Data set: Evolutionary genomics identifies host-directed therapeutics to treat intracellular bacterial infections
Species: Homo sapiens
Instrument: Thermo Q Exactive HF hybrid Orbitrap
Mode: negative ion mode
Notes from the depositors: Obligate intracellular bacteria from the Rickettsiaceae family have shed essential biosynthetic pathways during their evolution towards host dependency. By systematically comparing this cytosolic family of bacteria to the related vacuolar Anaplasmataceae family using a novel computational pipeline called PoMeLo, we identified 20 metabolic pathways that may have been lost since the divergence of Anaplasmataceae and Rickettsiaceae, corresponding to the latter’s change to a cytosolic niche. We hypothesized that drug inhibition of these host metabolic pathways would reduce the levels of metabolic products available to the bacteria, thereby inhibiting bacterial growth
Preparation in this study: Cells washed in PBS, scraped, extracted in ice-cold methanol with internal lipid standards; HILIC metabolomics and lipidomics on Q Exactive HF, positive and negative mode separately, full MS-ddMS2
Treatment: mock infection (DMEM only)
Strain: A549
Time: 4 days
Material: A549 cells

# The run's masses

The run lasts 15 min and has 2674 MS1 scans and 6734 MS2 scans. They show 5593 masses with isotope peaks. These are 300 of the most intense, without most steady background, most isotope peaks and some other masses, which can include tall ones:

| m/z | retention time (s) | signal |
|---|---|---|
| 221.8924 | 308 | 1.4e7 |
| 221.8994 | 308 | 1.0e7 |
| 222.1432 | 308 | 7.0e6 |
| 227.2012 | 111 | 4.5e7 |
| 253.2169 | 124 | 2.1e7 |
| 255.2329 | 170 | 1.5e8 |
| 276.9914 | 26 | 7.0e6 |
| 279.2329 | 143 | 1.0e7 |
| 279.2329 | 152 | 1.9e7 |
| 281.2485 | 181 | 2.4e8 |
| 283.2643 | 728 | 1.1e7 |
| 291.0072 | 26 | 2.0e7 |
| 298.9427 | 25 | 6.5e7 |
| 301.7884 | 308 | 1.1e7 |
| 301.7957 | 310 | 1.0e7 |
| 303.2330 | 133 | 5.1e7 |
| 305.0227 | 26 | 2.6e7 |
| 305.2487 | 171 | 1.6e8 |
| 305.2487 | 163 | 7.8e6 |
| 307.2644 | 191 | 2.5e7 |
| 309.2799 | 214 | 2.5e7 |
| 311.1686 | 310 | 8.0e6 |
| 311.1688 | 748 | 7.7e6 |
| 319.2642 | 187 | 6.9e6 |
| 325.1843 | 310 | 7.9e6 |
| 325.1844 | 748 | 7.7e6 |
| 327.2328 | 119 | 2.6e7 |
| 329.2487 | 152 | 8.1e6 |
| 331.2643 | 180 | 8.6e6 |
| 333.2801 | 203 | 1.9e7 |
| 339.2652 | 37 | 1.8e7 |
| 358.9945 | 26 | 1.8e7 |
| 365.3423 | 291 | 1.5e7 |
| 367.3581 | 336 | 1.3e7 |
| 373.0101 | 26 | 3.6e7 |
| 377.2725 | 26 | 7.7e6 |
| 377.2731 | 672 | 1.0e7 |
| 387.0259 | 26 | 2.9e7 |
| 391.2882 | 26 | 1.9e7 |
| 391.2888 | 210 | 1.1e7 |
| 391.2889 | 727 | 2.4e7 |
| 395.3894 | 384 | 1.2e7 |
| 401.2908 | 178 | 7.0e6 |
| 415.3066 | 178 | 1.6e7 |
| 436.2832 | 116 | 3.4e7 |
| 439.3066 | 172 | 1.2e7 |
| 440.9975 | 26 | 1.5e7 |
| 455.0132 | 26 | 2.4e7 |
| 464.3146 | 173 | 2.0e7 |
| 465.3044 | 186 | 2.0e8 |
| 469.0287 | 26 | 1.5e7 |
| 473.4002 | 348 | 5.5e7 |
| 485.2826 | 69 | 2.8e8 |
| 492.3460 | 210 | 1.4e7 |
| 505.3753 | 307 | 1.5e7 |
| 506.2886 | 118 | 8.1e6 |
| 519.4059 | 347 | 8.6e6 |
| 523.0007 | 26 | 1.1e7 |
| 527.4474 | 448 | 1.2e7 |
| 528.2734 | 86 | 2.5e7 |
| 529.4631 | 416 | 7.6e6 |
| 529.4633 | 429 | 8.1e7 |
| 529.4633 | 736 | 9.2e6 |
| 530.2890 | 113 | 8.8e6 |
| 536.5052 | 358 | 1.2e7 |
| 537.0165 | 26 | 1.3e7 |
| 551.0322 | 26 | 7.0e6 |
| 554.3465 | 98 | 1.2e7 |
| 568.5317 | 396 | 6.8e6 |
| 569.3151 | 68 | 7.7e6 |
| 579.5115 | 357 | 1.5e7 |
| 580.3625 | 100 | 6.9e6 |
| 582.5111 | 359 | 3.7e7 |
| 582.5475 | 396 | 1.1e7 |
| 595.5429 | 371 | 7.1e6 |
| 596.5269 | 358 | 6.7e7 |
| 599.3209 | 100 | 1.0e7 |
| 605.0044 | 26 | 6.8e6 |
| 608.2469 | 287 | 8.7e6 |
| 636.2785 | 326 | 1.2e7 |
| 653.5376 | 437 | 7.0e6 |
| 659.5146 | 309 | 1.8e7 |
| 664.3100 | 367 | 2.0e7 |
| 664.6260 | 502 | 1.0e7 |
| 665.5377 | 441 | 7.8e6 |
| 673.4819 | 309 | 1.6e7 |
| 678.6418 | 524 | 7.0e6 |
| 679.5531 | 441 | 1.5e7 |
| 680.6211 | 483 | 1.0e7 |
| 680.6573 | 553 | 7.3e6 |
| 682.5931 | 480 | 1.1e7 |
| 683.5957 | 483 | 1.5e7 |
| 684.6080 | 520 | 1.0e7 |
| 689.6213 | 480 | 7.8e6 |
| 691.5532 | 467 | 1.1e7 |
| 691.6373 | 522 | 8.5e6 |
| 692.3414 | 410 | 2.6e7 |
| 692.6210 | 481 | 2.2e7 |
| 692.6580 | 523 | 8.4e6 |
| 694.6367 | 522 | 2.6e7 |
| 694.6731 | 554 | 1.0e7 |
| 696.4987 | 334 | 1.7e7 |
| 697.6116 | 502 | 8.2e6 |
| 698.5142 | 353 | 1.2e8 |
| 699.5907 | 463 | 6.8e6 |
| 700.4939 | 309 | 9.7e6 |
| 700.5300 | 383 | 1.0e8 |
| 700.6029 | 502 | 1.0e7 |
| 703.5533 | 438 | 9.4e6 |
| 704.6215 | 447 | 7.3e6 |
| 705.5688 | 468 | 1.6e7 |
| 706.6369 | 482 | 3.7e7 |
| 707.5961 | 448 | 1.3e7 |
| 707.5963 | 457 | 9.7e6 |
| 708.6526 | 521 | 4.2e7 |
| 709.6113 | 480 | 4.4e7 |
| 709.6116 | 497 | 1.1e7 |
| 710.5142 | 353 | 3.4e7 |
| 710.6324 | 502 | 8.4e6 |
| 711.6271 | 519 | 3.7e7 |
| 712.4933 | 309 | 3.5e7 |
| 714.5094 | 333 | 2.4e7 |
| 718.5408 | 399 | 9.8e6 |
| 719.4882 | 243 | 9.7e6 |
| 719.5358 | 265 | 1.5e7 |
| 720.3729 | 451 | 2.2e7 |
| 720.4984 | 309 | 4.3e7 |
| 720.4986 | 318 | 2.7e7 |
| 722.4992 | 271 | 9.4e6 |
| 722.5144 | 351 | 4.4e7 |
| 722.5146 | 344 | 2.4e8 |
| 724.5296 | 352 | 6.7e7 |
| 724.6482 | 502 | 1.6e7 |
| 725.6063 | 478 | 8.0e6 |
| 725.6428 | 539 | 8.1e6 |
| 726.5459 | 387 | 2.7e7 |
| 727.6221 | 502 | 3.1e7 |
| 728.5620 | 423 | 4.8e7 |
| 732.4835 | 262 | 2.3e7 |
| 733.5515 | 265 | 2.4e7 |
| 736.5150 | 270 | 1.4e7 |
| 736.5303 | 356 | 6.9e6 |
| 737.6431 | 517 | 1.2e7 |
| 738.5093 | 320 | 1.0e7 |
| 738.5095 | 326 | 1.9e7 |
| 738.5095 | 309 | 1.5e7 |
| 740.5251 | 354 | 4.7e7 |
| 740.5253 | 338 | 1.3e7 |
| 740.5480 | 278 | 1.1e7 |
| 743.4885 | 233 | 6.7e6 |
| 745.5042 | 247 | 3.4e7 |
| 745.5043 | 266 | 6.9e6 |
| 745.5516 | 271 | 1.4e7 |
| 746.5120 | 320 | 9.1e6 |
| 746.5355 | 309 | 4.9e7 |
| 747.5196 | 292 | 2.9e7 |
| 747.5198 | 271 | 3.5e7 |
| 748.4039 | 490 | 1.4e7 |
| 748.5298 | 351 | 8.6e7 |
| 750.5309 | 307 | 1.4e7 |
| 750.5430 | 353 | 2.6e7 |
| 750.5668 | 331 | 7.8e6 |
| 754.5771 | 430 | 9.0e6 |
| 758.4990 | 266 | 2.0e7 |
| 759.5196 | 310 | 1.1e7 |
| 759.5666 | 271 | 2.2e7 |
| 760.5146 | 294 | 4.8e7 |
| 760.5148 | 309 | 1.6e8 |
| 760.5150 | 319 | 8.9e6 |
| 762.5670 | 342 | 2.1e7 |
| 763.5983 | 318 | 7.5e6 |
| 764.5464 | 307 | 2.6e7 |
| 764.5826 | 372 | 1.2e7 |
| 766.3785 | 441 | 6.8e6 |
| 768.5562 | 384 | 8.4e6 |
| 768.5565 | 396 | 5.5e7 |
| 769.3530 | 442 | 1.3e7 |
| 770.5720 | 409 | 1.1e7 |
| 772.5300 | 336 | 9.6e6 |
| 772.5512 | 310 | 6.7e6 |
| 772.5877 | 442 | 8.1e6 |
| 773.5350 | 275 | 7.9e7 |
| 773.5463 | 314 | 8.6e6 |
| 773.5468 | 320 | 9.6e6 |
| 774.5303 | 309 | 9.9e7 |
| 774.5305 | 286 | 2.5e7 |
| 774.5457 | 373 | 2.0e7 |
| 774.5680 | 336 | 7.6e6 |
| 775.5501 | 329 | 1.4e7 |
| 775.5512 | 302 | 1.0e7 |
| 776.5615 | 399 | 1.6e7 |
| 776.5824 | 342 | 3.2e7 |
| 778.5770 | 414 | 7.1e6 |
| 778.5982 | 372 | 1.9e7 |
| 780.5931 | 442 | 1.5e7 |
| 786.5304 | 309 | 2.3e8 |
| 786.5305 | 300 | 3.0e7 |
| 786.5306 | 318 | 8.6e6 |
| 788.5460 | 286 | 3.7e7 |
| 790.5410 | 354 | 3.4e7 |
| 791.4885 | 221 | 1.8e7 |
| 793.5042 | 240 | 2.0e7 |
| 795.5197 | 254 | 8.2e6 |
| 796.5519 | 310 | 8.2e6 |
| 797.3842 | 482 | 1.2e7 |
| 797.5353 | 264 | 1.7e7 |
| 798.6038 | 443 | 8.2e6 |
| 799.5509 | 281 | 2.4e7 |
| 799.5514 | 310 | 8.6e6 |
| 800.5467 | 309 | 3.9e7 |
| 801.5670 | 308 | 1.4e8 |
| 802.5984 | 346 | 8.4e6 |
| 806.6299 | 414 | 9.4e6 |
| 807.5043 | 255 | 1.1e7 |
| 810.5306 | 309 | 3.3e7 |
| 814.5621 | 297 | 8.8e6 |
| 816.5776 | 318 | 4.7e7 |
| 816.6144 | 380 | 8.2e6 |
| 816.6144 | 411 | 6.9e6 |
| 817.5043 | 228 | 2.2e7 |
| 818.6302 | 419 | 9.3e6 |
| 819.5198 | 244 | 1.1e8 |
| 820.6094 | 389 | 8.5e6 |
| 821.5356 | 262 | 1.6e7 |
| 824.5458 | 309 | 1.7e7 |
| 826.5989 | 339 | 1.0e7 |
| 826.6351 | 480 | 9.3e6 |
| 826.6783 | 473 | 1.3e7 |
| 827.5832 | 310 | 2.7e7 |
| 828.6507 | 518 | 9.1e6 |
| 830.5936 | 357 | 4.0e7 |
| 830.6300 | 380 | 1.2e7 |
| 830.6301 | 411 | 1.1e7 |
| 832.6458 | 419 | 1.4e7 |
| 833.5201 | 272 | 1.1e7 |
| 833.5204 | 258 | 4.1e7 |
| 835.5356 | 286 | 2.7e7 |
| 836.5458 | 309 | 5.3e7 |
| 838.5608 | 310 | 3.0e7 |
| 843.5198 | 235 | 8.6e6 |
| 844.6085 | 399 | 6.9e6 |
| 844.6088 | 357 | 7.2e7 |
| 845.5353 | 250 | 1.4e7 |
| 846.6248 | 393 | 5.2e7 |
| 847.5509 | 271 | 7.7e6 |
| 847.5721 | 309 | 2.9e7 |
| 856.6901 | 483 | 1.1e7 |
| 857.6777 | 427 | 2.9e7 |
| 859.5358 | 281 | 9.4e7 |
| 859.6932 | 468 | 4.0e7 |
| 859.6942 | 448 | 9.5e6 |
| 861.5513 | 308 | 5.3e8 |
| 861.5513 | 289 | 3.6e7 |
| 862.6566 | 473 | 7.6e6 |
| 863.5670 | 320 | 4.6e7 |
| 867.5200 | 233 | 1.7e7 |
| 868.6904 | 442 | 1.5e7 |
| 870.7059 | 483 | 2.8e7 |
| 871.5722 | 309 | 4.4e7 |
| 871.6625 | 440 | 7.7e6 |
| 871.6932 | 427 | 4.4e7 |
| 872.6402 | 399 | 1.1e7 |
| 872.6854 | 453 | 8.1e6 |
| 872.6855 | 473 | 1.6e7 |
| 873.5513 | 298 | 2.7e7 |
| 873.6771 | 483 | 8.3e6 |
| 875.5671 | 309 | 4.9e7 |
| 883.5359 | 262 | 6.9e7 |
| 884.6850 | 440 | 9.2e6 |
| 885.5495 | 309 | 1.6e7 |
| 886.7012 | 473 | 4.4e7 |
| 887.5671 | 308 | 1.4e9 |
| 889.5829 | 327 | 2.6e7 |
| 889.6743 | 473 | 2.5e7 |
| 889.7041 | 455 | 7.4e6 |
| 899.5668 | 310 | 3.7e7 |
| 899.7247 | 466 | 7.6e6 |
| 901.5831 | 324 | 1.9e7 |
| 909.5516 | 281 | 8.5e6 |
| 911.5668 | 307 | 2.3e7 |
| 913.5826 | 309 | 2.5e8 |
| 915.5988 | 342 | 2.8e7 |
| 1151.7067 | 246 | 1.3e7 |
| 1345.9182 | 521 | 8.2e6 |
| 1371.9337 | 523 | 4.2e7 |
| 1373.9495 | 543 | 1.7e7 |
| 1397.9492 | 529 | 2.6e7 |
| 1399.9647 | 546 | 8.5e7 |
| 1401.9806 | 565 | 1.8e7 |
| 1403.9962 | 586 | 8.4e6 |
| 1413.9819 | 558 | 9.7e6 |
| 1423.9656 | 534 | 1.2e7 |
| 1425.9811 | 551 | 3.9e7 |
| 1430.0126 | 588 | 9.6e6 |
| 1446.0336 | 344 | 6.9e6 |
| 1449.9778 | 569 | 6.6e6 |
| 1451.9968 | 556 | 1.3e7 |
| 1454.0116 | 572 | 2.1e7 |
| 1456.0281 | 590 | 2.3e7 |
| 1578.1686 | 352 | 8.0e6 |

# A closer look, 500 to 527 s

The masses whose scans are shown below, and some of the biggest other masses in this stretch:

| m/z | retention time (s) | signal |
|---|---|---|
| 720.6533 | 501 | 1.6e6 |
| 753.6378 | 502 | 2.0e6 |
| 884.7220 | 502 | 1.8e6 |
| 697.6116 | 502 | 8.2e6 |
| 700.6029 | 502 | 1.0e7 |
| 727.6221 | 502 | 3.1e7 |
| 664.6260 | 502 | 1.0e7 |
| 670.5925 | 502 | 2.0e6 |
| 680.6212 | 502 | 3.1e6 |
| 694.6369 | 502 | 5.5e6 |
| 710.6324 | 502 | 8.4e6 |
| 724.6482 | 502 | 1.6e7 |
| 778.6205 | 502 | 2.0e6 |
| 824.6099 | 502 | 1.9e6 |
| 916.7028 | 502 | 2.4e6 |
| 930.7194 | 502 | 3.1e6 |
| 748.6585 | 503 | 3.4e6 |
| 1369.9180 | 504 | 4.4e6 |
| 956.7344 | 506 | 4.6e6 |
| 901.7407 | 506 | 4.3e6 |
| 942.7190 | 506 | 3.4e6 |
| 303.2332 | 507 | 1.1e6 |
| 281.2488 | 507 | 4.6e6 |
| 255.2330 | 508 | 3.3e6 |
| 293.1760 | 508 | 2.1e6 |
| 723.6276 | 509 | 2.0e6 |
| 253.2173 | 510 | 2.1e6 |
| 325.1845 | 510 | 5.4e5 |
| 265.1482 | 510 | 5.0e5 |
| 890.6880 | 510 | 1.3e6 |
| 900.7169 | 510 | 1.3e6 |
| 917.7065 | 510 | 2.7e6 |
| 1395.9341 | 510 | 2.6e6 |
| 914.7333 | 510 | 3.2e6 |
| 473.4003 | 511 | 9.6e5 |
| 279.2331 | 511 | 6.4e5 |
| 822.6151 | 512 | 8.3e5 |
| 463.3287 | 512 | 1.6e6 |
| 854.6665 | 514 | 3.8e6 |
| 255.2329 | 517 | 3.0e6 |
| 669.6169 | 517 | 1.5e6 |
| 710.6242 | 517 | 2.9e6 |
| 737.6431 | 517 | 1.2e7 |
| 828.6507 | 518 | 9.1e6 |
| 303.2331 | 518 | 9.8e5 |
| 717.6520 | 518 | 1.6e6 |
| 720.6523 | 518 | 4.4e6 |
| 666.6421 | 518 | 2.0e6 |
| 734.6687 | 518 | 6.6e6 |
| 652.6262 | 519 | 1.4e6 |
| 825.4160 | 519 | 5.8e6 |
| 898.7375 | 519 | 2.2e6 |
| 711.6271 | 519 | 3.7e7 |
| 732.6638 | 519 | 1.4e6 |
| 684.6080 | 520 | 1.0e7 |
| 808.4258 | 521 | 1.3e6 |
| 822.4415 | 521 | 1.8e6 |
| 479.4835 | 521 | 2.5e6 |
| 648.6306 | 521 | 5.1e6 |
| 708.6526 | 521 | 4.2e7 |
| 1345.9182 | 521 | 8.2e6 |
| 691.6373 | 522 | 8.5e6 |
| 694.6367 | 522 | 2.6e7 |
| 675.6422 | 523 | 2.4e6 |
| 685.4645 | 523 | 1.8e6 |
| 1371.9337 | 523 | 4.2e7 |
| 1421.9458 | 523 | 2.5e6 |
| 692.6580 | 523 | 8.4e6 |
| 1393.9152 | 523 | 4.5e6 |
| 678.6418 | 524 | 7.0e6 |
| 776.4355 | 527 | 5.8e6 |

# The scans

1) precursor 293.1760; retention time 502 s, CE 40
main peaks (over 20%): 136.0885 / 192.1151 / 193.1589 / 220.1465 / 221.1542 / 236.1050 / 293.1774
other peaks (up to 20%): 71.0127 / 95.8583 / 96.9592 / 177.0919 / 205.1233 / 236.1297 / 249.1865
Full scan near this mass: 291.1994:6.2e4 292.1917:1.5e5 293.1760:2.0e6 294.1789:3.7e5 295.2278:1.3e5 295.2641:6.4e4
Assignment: Level 4: C17H25O4-.
Peaks: m/z 293.1774 C17H25O4- precursor; m/z 249.1865 C16H25O2-; m/z 236.1050 C13H16O4-•; m/z 221.1542 C14H21O2-; m/z 220.1465 C14H20O2-•; m/z 205.1233 C13H17O2-; m/z 193.1589 C13H21O-; m/z 192.1151 C12H16O2-•; m/z 177.0919 C11H13O2-; m/z 136.0885 C9H12O-•

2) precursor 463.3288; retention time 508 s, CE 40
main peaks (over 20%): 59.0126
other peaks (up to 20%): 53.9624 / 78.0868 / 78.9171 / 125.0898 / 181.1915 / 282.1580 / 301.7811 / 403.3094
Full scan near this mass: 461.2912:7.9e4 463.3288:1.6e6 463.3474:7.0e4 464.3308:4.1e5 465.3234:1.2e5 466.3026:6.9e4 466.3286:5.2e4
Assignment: Best ion formula, uncertain: C24H47O8-. A better scan would help confirm this.

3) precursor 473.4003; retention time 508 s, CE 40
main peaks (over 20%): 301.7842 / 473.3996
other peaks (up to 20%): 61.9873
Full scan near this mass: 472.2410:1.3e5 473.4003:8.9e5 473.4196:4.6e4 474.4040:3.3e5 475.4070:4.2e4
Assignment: Best ion formula, uncertain: C31H53O3-. A better scan would help confirm this.

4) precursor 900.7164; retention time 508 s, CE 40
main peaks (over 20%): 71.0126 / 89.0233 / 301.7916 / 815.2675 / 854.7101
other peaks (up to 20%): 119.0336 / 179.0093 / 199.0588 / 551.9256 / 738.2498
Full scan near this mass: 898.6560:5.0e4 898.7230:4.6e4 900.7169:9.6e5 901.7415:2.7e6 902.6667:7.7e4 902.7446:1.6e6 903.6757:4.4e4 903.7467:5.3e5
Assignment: Best ion formula, uncertain: C51H98NO11-. Much of the strong signal is not assigned to this ion.

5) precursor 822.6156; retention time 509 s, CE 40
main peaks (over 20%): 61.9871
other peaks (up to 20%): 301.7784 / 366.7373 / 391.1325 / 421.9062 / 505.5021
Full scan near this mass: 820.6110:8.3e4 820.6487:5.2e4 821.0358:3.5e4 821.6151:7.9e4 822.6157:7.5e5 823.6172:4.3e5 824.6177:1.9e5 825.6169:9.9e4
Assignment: Best ion formula, uncertain: C45H90ClNO7P-. Another ion of the same compound would help confirm this.

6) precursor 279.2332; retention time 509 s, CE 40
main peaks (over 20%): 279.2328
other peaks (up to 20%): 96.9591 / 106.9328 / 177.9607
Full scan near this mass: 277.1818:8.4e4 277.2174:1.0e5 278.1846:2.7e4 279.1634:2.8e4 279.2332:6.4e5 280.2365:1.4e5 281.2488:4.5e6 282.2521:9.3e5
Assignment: Best ion formula, uncertain: C18H31O2-. May be an in-source fragment.

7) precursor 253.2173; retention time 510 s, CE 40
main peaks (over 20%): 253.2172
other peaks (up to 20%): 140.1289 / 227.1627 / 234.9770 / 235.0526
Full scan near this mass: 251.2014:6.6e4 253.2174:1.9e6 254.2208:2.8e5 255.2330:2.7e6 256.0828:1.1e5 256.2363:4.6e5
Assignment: Ion formula C16H29O2-; adduct and structure open. A better scan would help confirm this.

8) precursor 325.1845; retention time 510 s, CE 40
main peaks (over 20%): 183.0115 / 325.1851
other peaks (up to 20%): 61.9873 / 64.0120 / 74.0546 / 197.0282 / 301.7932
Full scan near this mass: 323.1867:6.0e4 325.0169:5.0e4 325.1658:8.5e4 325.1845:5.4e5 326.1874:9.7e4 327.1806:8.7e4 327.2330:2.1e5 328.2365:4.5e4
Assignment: Ion formula C18H29O3S-; adduct and structure open. Confidence 0.94. Likely class: Benzene and substituted derivatives.
Peaks: m/z 325.1851 C18H29O3S- precursor; m/z 197.0282 C9H9O3S-; m/z 183.0115 C8H7O3S-

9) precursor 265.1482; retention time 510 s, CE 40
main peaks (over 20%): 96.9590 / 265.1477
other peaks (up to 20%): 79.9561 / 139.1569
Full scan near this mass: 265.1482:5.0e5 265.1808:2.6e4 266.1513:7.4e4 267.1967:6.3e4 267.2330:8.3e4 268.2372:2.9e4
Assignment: Best ion formula, uncertain: C12H25O4S-.

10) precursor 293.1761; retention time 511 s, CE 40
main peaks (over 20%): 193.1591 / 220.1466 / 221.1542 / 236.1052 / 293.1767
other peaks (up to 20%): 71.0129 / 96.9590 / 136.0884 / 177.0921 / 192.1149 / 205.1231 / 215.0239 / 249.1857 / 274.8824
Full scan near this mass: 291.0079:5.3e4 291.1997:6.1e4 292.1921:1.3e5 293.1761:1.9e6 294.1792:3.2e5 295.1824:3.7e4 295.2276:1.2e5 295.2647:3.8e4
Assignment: Level 4: C17H25O4-.
Peaks: m/z 293.1767 C17H25O4- precursor; m/z 249.1857 C16H25O2-; m/z 236.1052 C13H16O4-•; m/z 221.1542 C14H21O2-; m/z 220.1466 C14H20O2-•; m/z 205.1231 C13H17O2-; m/z 193.1591 C13H21O-; m/z 192.1149 C12H16O2-•; m/z 177.0921 C11H13O2-; m/z 136.0884 C9H12O-•; m/z 71.0129 C3H3O2-

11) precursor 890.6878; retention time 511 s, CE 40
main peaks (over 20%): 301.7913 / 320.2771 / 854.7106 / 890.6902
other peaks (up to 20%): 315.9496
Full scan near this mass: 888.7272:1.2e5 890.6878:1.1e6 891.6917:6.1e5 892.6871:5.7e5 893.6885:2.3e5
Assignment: Comes out with scan 4, and the two masses fit one molecule, C50H97NO9, as [M+HCOO]- there and [M+Cl]- here. Going by this scan only: Best ion formula, uncertain: C49H97NO10P-. A better scan would help confirm this. Much of the strong signal is not assigned to this ion.

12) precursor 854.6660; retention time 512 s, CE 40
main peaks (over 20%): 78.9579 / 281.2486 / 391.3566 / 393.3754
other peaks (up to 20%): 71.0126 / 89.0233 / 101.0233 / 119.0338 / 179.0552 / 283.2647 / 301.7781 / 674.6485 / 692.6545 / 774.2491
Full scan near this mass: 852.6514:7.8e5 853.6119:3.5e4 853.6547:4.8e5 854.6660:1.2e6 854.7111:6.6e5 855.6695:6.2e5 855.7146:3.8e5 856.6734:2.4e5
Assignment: Probably PE 44:2, C49H94NO8P, as [M-H]-. Confidence 0.87.
Peaks: m/z 692.6545 C44H86NO4-; m/z 391.3566 C26H47O2-; m/z 283.2647 C18H35O2-; m/z 281.2486 C18H33O2-

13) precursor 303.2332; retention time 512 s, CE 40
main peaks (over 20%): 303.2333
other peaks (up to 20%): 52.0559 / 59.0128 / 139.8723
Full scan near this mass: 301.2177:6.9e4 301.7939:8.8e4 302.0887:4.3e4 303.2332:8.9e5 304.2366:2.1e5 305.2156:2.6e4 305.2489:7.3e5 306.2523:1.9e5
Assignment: Best ion formula, uncertain: C20H31O2-.

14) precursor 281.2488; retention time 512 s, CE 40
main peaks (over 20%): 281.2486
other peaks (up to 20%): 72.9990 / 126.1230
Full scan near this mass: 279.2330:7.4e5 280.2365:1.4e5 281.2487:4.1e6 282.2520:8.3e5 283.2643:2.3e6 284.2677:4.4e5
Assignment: Best ion formula, uncertain: C18H33O2-. A better scan would help confirm this.

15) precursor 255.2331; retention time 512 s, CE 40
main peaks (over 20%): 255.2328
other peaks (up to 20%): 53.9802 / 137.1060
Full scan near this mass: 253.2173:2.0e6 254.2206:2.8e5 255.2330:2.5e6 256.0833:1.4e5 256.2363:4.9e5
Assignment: Best ion formula, uncertain: C16H31O2-. A better scan would help confirm this.

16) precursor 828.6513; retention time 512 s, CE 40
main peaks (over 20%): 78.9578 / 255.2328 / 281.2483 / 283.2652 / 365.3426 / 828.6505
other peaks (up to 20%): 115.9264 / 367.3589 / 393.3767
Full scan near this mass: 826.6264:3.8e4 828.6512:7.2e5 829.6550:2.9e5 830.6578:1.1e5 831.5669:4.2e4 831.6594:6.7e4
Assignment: C47H91NO8P-; most likely C47H92NO8P as [M-H]-. No structure assigned. Confidence 0.97. Likely class: Glycerophospholipids.
Peaks: m/z 828.6505 C47H91NO8P- precursor; m/z 367.3589 C24H47O2-; m/z 365.3426 C24H45O2-; m/z 281.2483 C18H33O2-; m/z 255.2328 C16H31O2-

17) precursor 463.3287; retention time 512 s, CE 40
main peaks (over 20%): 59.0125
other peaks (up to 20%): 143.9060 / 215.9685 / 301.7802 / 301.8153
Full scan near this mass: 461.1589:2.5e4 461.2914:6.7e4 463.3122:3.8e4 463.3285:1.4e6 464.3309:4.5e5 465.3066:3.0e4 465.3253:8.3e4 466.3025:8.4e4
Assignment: Best ion formula, uncertain: C24H47O8-. A better scan would help confirm this.

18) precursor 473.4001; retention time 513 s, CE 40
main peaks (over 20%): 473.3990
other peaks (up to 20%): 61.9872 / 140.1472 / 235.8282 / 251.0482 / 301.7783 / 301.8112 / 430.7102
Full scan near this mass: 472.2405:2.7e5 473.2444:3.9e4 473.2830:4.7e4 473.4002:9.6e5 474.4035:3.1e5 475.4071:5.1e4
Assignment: Best ion formula, uncertain: C31H53O3-. A better scan would help confirm this.

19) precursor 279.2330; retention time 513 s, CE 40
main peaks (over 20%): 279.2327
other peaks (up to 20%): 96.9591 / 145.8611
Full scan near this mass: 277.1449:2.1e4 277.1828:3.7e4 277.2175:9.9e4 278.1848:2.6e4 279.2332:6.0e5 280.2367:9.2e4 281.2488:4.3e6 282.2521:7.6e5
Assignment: Best ion formula, uncertain: C18H31O2-. A better scan would help confirm this.

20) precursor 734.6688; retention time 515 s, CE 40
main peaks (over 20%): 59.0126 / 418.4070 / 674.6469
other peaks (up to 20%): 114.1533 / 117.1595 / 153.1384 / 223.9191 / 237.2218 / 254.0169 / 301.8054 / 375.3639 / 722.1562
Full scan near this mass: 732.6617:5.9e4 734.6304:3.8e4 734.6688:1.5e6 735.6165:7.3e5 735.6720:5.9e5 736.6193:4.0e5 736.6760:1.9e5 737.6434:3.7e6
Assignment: Best ion formula, uncertain: C46H88NO5-. A better scan would help confirm this.

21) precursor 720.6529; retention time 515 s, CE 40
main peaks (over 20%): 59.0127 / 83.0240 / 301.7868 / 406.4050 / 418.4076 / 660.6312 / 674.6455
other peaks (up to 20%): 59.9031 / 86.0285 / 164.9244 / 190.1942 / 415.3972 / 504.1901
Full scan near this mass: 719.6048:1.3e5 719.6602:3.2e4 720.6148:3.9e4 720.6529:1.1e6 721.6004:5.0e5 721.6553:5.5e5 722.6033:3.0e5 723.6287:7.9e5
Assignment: Comes out with scan 20, and the two masses fit one molecule, C44H85NO3, as [M+CH3COO]- there and [M+HCOO]- here. So this ion is probably C45H86NO5-.

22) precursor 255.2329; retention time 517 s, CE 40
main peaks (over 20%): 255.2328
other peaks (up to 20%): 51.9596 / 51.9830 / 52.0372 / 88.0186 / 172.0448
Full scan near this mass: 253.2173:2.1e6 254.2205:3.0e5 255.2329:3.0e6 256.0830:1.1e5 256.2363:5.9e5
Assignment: Best ion formula, uncertain: C16H31O2-. A better scan would help confirm this.

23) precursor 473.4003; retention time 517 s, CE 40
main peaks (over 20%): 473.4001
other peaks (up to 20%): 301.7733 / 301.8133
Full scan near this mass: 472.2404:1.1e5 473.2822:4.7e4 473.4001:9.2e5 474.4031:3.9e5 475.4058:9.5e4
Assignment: Best ion formula, uncertain: C31H53O3-. A better scan would help confirm this.

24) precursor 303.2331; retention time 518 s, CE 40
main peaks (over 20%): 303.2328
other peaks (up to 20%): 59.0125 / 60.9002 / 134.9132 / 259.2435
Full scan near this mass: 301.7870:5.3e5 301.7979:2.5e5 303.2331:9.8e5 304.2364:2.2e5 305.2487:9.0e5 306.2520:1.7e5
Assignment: Best ion formula, uncertain: C20H31O2-. May be an in-source fragment.

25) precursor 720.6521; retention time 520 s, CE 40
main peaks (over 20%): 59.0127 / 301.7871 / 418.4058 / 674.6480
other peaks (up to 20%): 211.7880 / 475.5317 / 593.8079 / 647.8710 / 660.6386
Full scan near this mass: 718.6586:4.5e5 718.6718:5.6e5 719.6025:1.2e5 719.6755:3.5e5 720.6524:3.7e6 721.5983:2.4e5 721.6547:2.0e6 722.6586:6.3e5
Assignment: Comes out with scan 20, and the two masses fit one molecule, C44H85NO3, as [M+CH3COO]- there and [M+HCOO]- here. That would make the ion C45H86NO5-.

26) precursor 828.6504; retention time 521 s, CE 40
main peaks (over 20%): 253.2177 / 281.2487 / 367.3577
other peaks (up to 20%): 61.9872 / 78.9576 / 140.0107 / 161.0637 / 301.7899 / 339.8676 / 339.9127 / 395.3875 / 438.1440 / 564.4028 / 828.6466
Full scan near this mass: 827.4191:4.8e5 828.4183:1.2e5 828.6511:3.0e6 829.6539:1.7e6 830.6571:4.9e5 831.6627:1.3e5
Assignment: [M-H]- of PE 18:1_24:0, C47H92NO8P (rule-based lipid annotation).
Peaks: m/z 828.6466 C47H91NO8P- precursor; m/z 564.4028 C29H59NO7P-; m/z 367.3577 C24H47O2-; m/z 281.2487 C18H33O2-; m/z 253.2177 C16H29O2-; m/z 140.0107 C2H7NO4P-

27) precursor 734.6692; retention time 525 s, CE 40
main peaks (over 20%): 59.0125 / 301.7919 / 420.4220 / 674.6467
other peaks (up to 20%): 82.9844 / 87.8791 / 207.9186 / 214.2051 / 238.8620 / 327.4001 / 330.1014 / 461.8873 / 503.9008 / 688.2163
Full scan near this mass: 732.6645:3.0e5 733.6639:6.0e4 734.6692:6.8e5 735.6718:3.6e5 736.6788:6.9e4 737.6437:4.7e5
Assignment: Best ion formula, uncertain: C46H88NO5-. A better scan would help confirm this.

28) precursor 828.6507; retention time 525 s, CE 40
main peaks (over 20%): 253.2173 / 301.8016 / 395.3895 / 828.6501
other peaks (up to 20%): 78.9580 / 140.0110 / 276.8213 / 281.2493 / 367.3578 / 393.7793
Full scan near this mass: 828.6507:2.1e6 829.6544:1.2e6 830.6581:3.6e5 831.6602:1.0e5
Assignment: phosphatidylethanolamine; PE 16:1_26:0; C47H92NO8P; [M-H]-.
Peaks: m/z 828.6501 C47H91NO8P- precursor; m/z 395.3895 C26H51O2-; m/z 367.3578 C24H47O2-; m/z 281.2493 C18H33O2-; m/z 253.2173 C16H29O2-; m/z 78.9580 O3P-

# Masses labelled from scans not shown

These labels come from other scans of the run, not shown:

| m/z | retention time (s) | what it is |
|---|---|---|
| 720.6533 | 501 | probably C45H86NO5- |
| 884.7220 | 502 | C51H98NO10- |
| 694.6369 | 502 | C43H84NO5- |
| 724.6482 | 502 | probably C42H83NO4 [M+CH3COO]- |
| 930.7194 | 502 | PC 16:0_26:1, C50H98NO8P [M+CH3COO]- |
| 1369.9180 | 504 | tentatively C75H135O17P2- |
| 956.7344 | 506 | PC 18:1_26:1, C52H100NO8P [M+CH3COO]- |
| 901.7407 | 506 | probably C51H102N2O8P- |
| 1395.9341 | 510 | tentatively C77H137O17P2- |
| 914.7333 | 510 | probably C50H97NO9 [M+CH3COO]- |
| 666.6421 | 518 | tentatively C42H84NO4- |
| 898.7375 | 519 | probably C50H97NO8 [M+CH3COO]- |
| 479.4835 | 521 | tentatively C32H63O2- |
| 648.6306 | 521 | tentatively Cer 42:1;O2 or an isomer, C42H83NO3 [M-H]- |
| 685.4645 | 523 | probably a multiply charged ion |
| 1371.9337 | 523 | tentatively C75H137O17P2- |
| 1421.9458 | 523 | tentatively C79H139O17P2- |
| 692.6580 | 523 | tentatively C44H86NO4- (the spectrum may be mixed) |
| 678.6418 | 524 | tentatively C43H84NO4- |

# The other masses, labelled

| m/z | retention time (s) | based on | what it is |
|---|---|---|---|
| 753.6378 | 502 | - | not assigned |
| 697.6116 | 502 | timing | probably [M+NO3]- of the molecule that gives 694.6369 (C41H81NO3) |
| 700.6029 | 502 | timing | probably [M+Cl]- of the molecule that gives 724.6482 (C42H83NO4) |
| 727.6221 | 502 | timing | probably [M+NO3]- of the molecule that gives 724.6482 (C42H83NO4) |
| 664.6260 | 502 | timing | probably [M-H]- of the molecule that gives 724.6482 (C42H83NO4) |
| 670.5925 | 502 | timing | probably [M+Cl]- of the molecule that gives 694.6369 (C41H81NO3) |
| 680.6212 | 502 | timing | probably [M+HCOO]- of the molecule that gives 694.6369 (C41H81NO3) |
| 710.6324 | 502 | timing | probably [M+HCOO]- of the molecule that gives 724.6482 (C42H83NO4) |
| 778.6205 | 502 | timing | probably [M+CF3COO]- of the molecule that gives 724.6482 (C42H83NO4) |
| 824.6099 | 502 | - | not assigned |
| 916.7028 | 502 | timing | probably [M+HCOO]- of the molecule that gives 930.7194 (PC 16:0_26:1) |
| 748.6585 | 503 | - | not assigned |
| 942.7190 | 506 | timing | probably [M+HCOO]- of the molecule that gives 956.7344 (PC 18:1_26:1) |
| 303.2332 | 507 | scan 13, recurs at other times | tentatively C20H31O2- (perhaps background, or a peak's tail) |
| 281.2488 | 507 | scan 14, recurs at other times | tentatively C18H33O2- (perhaps background, or a peak's tail) |
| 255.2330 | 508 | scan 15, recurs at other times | tentatively C16H31O2- (perhaps background, or a peak's tail) |
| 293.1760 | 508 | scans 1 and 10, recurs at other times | C17H25O4- (perhaps background, or a peak's tail) |
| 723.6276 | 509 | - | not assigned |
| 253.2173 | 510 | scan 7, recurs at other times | probably C16H29O2- (perhaps background, or a peak's tail) |
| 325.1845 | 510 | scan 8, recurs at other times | C18H29O3S- (perhaps background, or a peak's tail) |
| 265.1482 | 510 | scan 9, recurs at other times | tentatively C12H25O4S- (perhaps background, or a peak's tail) |
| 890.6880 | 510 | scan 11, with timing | tentatively C49H97NO10P- (the spectrum may be mixed), though it may just be [M+Cl]- of the molecule that gives 914.7333 (C50H97NO9) |
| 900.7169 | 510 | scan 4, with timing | probably [M+HCOO]- of the molecule that gives 914.7333 (C50H97NO9) |
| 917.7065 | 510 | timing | probably [M+NO3]- of the molecule that gives 914.7333 (C50H97NO9) |
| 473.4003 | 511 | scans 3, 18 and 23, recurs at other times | tentatively C31H53O3- (perhaps background, or a peak's tail) |
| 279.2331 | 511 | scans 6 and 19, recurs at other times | tentatively C18H31O2- (perhaps background, or a peak's tail) |
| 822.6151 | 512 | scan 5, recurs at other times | tentatively C45H90ClNO7P- (perhaps background, or a peak's tail) |
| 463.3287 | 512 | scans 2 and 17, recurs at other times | tentatively C24H47O8- (perhaps background, or a peak's tail) |
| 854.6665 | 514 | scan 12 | likely PE 44:2, C49H94NO8P [M-H]- |
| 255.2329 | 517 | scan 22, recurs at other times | tentatively C16H31O2- (perhaps background, or a peak's tail) |
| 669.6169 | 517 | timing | probably [M+NO3]- of the molecule that gives 666.6421 (tentatively C40H81NO2) |
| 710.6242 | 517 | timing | probably [M+Cl]- of the molecule that gives 734.6687 (tentatively C44H85NO3) |
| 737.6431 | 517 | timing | probably [M+NO3]- of the molecule that gives 734.6687 (tentatively C44H85NO3) |
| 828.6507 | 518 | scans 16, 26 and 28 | PE 18:1_24:0, C47H92NO8P [M-H]- |
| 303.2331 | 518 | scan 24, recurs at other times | tentatively C20H31O2- (perhaps background, or a peak's tail) |
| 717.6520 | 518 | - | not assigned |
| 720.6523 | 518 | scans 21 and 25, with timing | probably [M+HCOO]- of the molecule that gives 734.6687 (tentatively C44H85NO3) |
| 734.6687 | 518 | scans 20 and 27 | tentatively C46H88NO5-, which with 720.6523, 710.6242 and 737.6431 fits [M+CH3COO]- of C44H85NO3 |
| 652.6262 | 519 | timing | probably [M+HCOO]- of the molecule that gives 666.6421 (tentatively C40H81NO2) |
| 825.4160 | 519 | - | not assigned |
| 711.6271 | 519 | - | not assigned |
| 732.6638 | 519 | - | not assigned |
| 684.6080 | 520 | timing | probably [M+Cl]- of the molecule that gives 648.6306 (tentatively Cer 42:1;O2 or an isomer) |
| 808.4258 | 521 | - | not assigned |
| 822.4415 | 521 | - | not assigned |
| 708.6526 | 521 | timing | probably [M+CH3COO]- of the molecule that gives 648.6306 (tentatively Cer 42:1;O2 or an isomer) |
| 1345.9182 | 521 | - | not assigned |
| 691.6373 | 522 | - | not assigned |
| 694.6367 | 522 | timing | probably [M+HCOO]- of the molecule that gives 648.6306 (tentatively Cer 42:1;O2 or an isomer) |
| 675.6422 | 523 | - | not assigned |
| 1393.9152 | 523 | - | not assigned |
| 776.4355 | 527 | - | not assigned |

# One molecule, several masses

- At 502 s, 2 masses probably come from one molecule, PC 16:0_26:1 (C50H98NO8P): 930.7194 [M+CH3COO]- and 916.7028 [M+HCOO]-.
- At 502 s, 6 masses probably come from one molecule, C42H83NO4: 724.6482 [M+CH3COO]-, 664.6260 [M-H]-, 710.6324 [M+HCOO]-, 700.6029 [M+Cl]-, 727.6221 [M+NO3]- and 778.6205 [M+CF3COO]-.
- At 502 s, 4 masses probably come from one molecule, C41H81NO3: 694.6369 [M+CH3COO]-, 680.6212 [M+HCOO]-, 670.5925 [M+Cl]- and 697.6116 [M+NO3]-.
- At 506 s, 2 masses probably come from one molecule, PC 18:1_26:1 (C52H100NO8P): 956.7344 [M+CH3COO]- and 942.7190 [M+HCOO]-.
- At 510 s, 3 masses probably come from one molecule, C50H97NO9: 914.7333 [M+CH3COO]-, 900.7169 [M+HCOO]- and 917.7065 [M+NO3]-.
- At 518 s, 4 masses probably come from one molecule, C44H85NO3: 734.6687 [M+CH3COO]-, 720.6523 [M+HCOO]-, 710.6242 [M+Cl]- and 737.6431 [M+NO3]-.
- At 518 s, 3 masses probably come from one molecule, C40H81NO2: 666.6421 [M+CH3COO]-, 652.6262 [M+HCOO]- and 669.6169 [M+NO3]-.
- At 521 s, 4 masses probably come from one molecule, tentatively Cer 42:1;O2 or an isomer (C42H83NO3): 648.6306 [M-H]-, 694.6367 [M+HCOO]-, 708.6526 [M+CH3COO]- and 684.6080 [M+Cl]-.